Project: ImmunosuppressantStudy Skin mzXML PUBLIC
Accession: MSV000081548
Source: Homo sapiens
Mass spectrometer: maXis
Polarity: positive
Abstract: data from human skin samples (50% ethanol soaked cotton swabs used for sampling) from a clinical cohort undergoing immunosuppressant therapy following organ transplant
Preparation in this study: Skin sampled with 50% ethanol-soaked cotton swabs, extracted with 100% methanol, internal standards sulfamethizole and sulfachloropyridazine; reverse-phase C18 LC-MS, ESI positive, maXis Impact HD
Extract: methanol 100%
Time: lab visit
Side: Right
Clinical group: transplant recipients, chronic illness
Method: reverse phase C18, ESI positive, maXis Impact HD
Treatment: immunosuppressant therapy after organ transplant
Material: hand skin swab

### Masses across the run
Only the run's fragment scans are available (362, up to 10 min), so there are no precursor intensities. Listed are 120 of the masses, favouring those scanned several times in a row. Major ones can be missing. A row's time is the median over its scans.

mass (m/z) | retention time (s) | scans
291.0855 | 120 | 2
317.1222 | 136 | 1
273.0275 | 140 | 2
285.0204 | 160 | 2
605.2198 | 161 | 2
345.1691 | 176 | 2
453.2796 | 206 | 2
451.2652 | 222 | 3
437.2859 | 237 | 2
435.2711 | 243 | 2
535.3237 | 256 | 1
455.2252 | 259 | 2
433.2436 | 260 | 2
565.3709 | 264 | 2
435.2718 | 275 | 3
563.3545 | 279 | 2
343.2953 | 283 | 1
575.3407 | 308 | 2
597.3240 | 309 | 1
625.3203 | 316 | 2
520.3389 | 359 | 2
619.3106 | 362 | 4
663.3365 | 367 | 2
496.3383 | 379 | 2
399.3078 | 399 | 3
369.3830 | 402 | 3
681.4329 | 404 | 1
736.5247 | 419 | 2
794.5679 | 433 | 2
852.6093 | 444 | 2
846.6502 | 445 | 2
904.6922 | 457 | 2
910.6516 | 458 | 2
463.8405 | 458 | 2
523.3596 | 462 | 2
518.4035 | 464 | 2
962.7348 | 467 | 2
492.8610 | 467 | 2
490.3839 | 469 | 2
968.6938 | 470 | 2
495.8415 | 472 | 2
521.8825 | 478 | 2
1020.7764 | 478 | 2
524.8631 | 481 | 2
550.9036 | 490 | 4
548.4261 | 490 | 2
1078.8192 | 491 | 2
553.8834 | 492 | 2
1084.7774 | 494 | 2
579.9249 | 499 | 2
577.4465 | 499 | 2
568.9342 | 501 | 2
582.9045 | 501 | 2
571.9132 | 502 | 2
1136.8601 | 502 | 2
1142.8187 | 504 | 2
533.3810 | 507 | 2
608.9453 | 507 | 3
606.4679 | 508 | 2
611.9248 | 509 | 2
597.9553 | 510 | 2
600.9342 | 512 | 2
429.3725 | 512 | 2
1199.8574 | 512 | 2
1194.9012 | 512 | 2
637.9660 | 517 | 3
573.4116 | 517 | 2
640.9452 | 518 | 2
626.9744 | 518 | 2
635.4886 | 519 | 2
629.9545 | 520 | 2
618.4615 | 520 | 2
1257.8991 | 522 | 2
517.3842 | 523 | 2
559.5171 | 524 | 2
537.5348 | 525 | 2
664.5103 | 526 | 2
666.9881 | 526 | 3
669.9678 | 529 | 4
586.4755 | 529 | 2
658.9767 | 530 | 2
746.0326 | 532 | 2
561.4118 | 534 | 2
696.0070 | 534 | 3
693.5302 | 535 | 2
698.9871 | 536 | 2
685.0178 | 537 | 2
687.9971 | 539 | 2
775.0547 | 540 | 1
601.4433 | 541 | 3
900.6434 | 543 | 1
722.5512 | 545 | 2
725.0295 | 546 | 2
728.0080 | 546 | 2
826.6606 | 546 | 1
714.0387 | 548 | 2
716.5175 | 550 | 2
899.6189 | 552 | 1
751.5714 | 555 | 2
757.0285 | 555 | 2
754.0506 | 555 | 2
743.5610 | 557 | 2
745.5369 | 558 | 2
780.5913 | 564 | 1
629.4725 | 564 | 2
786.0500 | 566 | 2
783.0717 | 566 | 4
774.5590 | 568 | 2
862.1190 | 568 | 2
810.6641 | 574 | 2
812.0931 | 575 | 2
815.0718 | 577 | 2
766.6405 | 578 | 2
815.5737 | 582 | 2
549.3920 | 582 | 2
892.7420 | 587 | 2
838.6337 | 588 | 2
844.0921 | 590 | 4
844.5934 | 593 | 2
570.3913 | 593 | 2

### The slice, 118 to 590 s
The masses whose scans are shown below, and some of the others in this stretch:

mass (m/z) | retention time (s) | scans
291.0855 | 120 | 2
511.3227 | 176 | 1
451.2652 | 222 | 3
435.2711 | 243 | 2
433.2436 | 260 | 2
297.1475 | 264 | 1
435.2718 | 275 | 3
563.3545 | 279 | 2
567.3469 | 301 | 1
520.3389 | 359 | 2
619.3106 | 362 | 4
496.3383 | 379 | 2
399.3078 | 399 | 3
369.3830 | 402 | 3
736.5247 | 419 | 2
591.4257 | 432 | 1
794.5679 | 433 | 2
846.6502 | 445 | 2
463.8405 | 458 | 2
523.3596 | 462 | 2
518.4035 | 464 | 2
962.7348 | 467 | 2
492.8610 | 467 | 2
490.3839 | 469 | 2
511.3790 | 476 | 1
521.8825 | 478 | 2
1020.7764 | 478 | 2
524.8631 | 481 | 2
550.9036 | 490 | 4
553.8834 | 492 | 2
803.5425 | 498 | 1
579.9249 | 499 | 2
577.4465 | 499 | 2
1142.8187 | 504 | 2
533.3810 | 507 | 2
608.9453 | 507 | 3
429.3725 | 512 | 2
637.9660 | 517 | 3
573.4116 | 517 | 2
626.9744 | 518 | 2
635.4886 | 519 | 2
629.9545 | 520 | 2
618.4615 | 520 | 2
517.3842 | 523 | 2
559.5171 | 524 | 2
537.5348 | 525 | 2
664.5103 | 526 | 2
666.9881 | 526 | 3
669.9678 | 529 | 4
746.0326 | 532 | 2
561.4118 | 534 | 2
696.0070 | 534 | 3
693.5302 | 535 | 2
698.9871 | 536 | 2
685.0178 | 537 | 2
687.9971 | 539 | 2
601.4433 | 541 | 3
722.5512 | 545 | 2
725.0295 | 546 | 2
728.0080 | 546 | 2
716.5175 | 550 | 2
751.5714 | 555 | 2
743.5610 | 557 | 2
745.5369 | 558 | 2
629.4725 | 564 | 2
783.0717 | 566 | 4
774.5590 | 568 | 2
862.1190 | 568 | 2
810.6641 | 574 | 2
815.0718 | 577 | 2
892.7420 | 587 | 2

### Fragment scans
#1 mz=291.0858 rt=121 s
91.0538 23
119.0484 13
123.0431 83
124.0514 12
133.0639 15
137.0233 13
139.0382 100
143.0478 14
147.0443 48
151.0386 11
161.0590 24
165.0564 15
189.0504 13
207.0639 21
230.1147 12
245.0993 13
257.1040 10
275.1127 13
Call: Tentative: epicatechin (C15H14O6, [M+H]+), Oc1cc(O)c2c(c1)OC(c1ccc(O)c(O)c1)C(O)C2, or a close isomer. Could also be 3`,4,4`,5,7-Pentahydroxyflavan (Oc1cc(O)c2c(c1)OC(c1ccc(O)c(O)c1)CC2O). Compound class: Phenylpropanoids and polyketides / Flavonoids.
Assigned peaks:
119.0484: C8H7O+
123.0431: C7H7O2+
124.0514: C7H8O2+•
133.0639: C9H9O+
137.0233: C7H5O3+
139.0382: C7H7O3+
147.0443: C9H7O2+
151.0386: C8H7O3+
161.0590: C10H9O2+

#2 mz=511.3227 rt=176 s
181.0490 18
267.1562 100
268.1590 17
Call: Composition C26H48NaO8+; not identified further.
Assigned peaks:
181.0490: C9H9O4+
267.1562: C13H24NaO4+

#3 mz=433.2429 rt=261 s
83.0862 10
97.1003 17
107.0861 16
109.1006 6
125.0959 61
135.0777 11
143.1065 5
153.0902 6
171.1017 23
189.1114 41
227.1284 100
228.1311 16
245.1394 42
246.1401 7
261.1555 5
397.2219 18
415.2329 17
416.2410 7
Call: Best ion formula, uncertain: C21H37O9+.
Assigned peaks:
83.0862: C6H11+
97.1003: C7H13+
107.0861: C8H11+
109.1006: C8H13+
125.0959: C8H13O+
143.1065: C8H15O2+
153.0902: C9H13O2+
171.1017: C9H15O3+
189.1114: C9H17O4+
227.1284: C12H19O4+
245.1394: C12H21O5+
397.2219: C21H33O7+ loss of 2 H2O
415.2329: C21H35O8+ loss of H2O

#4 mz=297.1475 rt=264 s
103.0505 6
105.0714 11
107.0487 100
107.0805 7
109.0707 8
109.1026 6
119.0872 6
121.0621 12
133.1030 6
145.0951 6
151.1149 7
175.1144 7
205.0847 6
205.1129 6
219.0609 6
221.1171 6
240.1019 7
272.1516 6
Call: Composition C19H21O3+; not identified further.
Assigned peaks:
107.0487: C7H7O+
205.0847: C12H13O3+ loss of C7H8
221.1171: C13H17O3+ loss of C6H4

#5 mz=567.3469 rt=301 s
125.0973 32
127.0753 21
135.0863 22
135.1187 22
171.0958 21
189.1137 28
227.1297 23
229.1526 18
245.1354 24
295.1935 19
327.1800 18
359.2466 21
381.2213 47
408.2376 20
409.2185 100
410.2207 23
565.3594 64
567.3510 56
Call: No confident formula. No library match.

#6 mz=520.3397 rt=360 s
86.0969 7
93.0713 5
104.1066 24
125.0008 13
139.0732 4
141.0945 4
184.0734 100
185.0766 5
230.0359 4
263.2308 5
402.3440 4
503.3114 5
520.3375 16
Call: Lipid: LPC 18:2 (C26H50NO7P, [M+H]+).
Assigned peaks:
86.0969: C5H12N+
104.1066: C5H14NO+
125.0008: C2H6O4P+
184.0734: C5H15NO4P+
503.3114: C26H48O7P+ loss of NH3
520.3375: C26H51NO7P+ (precursor)

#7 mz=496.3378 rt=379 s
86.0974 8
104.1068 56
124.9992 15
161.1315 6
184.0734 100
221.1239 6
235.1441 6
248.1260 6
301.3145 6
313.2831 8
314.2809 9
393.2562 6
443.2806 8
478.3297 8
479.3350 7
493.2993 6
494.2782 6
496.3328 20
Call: Lipid: LPC 16:0 (C24H50NO7P, [M+H]+). Branching and the place of the chain on the backbone are not determined.
Assigned peaks:
86.0974: C5H12N+
104.1068: C5H14NO+
124.9992: C2H6O4P+
184.0734: C5H15NO4P+
393.2562: C23H38O3P+
478.3297: C24H49NO6P+ loss of H2O

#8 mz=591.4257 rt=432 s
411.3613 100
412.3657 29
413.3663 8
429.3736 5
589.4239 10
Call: C35H59O7+; most likely C35H58O7 as [M+H]+. No structure assigned.
Assigned peaks:
411.3613: C29H47O+
429.3736: C29H49O2+
Structure candidates for C35H58O7 [M+H]+, most likely first:
CCC(CCC(C)C1CCC2C3C(=O)C=C4CC(OC5OC(CO)C(O)C(O)C5O)CCC4(C)C3CCC12C)C(C)C 0.47
not listed 0.53

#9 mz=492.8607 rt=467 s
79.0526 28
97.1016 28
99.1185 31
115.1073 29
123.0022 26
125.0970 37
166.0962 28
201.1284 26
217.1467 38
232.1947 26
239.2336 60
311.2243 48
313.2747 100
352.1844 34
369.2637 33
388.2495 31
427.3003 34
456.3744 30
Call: Fragments with one fitting formula: 125.0970 C8H13O+, 97.1016 C7H13+. No confident formula. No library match.

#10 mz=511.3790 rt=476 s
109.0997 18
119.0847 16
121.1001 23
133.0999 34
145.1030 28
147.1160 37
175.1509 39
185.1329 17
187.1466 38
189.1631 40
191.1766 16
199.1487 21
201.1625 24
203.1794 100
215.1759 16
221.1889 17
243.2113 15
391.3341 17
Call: Best ion formula, uncertain: C33H51O4+. This scan alone may not settle the call.

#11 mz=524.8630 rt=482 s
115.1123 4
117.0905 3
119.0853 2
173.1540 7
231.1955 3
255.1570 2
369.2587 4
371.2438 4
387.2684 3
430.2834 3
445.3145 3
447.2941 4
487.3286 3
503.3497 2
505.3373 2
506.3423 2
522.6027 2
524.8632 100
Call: Fragments with one fitting formula: 119.0853 C9H11+, 115.1123 C7H15O+. No confident formula. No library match.

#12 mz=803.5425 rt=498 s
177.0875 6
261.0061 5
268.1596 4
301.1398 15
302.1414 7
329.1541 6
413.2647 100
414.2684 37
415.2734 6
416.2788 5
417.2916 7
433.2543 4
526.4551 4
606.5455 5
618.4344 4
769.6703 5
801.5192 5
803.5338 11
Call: Composition C48H76NaO8+; not identified further.
Assigned peaks:
301.1398: C16H22NaO4+
329.1541: C23H21O2+
413.2647: C24H38NaO4+

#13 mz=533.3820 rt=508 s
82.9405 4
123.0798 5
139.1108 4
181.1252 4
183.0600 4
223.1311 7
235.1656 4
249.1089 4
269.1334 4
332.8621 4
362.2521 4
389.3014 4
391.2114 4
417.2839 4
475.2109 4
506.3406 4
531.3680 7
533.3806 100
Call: Best ion formula, uncertain: C30H54NaO6+. Another ion of the same compound would help confirm this.

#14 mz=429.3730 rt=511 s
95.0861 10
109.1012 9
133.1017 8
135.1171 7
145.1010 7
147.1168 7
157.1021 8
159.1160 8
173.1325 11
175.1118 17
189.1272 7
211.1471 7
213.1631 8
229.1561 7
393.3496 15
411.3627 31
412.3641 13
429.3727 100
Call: [M+H]+ of C29H48O2; a weak lead is CCC(CCC(C)C1CCC2C3C(=O)C=C4CC(O)CCC4(C)C3CCC12C)C(C)C or something close to it. Likely class: Steroids and steroid derivatives.
Assigned peaks:
95.0861: C7H11+
109.1012: C8H13+
133.1017: C10H13+
135.1171: C10H15+
145.1010: C11H13+
147.1168: C11H15+
157.1021: C12H13+
159.1160: C12H15+
173.1325: C13H17+
175.1118: C12H15O+
189.1272: C13H17O+
211.1471: C16H19+
213.1631: C16H21+
393.3496: C29H45+ loss of 2 H2O
411.3627: C29H47O+ loss of H2O
429.3727: C29H49O2+ (precursor)
Structure candidates for C29H48O2 [M+H]+, most likely first:
CCC(CCC(C)C1CCC2C3C(=O)C=C4CC(O)CCC4(C)C3CCC12C)C(C)C 0.35
CCC(CCC(C)C1CCC2C3C(C=O)=C4CC(O)CCC4(C)C3CCC12C)C(C)C 0.07
Stigmastane-3,6-dione, CCC(CCC(C)C1CCC2C3CC(=O)C4CC(=O)CCC4(C)C3CCC12C)C(C)C 0.05
not listed 0.53

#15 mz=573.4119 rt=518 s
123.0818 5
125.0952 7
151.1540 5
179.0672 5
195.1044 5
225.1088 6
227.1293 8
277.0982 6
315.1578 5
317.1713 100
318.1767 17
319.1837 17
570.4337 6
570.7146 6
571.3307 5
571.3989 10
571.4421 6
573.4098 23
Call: Best ion formula, uncertain: C33H58NaO6+.
Assigned peaks:
125.0952: C8H13O+
179.0672: C8H12NaO3+
225.1088: C10H18NaO4+
227.1293: C12H19O4+
317.1713: C17H26NaO4+
573.4098: C33H58NaO6+ (precursor)

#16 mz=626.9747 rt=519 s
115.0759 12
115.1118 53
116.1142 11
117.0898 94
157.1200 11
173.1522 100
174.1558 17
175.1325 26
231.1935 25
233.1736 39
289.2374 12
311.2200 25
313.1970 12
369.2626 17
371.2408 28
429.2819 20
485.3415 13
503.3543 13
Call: Fragments with one fitting formula: 115.0759 C6H11O2+. No confident formula. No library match.

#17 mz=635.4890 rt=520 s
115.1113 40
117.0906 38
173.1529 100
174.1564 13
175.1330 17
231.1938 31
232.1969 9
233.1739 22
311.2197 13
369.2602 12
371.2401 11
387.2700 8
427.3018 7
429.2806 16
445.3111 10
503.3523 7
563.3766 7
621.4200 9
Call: Best ion formula, uncertain: C38H67O7+. This scan alone may not settle the call.
Assigned peaks:
115.1113: C7H15O+
117.0906: C6H13O2+
173.1529: C10H21O2+
175.1330: C9H19O3+
233.1739: C12H25O4+

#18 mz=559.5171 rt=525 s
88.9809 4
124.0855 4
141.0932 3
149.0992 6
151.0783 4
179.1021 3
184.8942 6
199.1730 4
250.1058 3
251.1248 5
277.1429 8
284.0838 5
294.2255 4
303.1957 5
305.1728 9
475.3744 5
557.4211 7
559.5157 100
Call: Best ion formula, uncertain: C34H68N2NaO2+. Another ion of the same compound would help confirm this.

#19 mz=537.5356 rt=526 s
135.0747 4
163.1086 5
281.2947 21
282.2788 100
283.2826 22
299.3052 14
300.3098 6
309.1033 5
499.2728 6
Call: Best ion formula, uncertain: C34H69N2O2+. This scan alone may not settle the call.
Assigned peaks:
281.2947: C18H37N2+
282.2788: C18H36NO+
299.3052: C18H39N2O+
Structure candidates for C34H68N2O2 [M+H]+, most likely first:
N-[2-(hexadecanoylamino)ethyl]hexadecanamide, CCCCCCCCCCCCCCCC(=O)NCCNC(=O)CCCCCCCCCCCCCCC 0.25
2-hexyl-N-[2-(2-hexyldecanoylamino)ethyl]decanamide, CCCCCCCCC(CCCCCC)C(=O)NCCNC(=O)C(CCCCCC)CCCCCCCC 0.03
not listed 0.72

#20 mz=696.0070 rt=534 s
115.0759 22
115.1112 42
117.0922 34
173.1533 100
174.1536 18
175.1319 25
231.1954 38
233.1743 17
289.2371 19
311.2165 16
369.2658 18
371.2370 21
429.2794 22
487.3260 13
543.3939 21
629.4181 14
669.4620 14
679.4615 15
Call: Fragments with one fitting formula: 115.0759 C6H11O2+. No confident formula. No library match.

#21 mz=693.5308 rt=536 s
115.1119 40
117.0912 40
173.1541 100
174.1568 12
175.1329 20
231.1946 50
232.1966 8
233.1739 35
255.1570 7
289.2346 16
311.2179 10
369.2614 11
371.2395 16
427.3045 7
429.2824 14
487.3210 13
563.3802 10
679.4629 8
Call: Fragments with one fitting formula: 173.1541 C10H21O2+. No confident formula. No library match.

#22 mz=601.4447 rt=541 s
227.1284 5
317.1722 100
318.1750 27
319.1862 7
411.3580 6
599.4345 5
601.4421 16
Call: Best ion formula, uncertain: C37H61O6+. This scan alone may not settle the call.

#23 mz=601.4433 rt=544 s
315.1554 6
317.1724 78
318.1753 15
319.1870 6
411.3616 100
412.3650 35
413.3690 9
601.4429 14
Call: Best ion formula, uncertain: C37H61O6+. This scan alone may not settle the call.

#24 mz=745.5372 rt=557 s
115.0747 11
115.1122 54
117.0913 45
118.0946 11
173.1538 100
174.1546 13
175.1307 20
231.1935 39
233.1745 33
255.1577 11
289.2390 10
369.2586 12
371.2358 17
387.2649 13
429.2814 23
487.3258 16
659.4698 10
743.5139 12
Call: Fragments with one fitting formula: 117.0913 C6H13O2+, 115.1122 C7H15O+. No confident formula. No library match.

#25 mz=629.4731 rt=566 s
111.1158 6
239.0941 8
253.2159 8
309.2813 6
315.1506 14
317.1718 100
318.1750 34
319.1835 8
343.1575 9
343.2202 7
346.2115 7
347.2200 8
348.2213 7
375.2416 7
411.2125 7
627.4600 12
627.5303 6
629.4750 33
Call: Best ion formula, uncertain: C37H66NaO6+. Another ion of the same compound would help confirm this.
Assigned peaks:
111.1158: C8H15+
253.2159: C16H29O2+
317.1718: C17H26NaO4+
629.4750: C37H66NaO6+ (precursor)

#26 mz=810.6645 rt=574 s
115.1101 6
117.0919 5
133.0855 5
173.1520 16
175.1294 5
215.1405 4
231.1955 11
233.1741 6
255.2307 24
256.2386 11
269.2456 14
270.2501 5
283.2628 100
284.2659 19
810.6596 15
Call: C44H92NO11+; most likely C44H88O11 as [M+NH4]+. No structure assigned. This scan alone may not settle the call.
Assigned peaks:
117.0919: C6H13O2+
231.1955: C13H27O3+
233.1741: C12H25O4+
255.2307: C16H31O2+
283.2628: C18H35O2+
810.6596: C44H92NO11+ (precursor)
Structure candidates for C44H88O11 [M+NH4]+, most likely first:
CCCCCCCCCCCCCC(=O)OCCOCCOCCOCCOCCOCCOCCOCCOCCOCCCCCCCCCCCC (in silico) 0.10
CCCCCCCCCCCCCCOCCOCCOCCOCCOCCOCCOCCOCCOCCOC(=O)CCCCCCCCCCC (in silico) 0.05
not listed 0.85

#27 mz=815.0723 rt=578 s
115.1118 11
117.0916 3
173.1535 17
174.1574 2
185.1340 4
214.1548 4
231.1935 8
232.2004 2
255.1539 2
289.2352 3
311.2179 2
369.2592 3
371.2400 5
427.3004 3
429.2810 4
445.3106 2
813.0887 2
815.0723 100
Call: Fragments with one fitting formula: 117.0916 C6H13O2+. No confident formula. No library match.

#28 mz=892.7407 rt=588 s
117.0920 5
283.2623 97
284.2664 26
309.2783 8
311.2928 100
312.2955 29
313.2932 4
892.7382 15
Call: [M+NH4]+ of C50H98O11; probably CCCCCCCCCCCCCCCCCC(=O)OCCOCCOCCOCCOCCOCCOCCOCCOC(=O)CCCCCCCCCCCCCCC or a near isomer. Likely class: Glycerolipids.
Assigned peaks:
117.0920: C6H13O2+
283.2623: C18H35O2+
309.2783: C20H37O2+
311.2928: C20H39O2+
892.7382: C50H102NO11+ (precursor)

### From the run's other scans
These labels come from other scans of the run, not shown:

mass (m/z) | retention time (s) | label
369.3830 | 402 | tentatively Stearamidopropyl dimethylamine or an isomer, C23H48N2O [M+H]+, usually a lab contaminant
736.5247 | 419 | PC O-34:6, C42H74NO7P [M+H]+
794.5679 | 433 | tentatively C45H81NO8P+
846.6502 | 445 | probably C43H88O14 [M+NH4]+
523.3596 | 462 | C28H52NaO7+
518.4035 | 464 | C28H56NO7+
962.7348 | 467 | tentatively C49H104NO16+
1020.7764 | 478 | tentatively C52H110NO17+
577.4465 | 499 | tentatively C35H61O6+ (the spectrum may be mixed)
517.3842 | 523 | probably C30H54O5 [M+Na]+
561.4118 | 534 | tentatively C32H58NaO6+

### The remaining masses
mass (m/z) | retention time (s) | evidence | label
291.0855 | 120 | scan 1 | tentatively epicatechin or an isomer, C15H14O6 [M+H]+
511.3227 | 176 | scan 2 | C26H48NaO8+
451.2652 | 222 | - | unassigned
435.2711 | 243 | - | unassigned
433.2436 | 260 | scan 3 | tentatively C21H37O9+
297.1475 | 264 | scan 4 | C19H21O3+
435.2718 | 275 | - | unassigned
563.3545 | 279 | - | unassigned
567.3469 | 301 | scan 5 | unassigned
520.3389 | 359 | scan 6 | LPC 18:2, C26H50NO7P [M+H]+
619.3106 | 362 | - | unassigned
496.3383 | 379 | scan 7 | LPC 16:0, C24H50NO7P [M+H]+
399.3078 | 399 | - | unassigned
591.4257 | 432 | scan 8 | probably C35H58O7 [M+H]+
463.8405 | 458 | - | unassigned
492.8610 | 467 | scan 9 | unassigned
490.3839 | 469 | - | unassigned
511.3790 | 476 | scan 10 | tentatively C33H51O4+
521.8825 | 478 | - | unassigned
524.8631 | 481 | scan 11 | unassigned
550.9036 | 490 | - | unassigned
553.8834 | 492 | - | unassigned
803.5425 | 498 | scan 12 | C48H76NaO8+
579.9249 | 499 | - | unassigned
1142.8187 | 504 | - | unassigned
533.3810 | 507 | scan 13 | tentatively C30H54NaO6+
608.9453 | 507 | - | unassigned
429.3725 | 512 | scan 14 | tentatively CCC(CCC(C)C1CCC2C3C(=O)C=C4CC(O)CCC4(C)C3CCC12C)C(C)C or an isomer, C29H48O2 [M+H]+
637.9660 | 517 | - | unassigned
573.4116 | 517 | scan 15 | tentatively C33H58NaO6+
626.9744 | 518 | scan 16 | unassigned
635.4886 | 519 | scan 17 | tentatively C38H67O7+
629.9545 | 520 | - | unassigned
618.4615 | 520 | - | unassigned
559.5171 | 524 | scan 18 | tentatively C34H68N2NaO2+
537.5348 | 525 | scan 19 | tentatively C34H69N2O2+
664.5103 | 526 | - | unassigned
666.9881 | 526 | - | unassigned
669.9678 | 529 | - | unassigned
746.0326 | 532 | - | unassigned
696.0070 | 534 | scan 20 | unassigned
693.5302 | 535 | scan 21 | unassigned
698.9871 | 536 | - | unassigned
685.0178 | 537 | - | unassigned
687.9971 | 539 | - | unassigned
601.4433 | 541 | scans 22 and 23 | tentatively C37H61O6+
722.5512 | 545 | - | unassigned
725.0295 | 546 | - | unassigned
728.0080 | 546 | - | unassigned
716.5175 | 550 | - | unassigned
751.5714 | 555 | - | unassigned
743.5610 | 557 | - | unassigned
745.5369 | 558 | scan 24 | unassigned
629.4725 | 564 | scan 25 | tentatively C37H66NaO6+
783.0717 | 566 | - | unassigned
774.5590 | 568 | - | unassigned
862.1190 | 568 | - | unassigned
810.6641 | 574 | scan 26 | probably C44H88O11 [M+NH4]+
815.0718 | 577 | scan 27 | unassigned
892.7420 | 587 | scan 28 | likely CCCCCCCCCCCCCCCCCC(=O)OCCOCCOCCOCCOCCOCCOCCOCCOC(=O)CCCCCCCCCCCCCCC or an isomer, C50H98O11 [M+NH4]+, usually a lab contaminant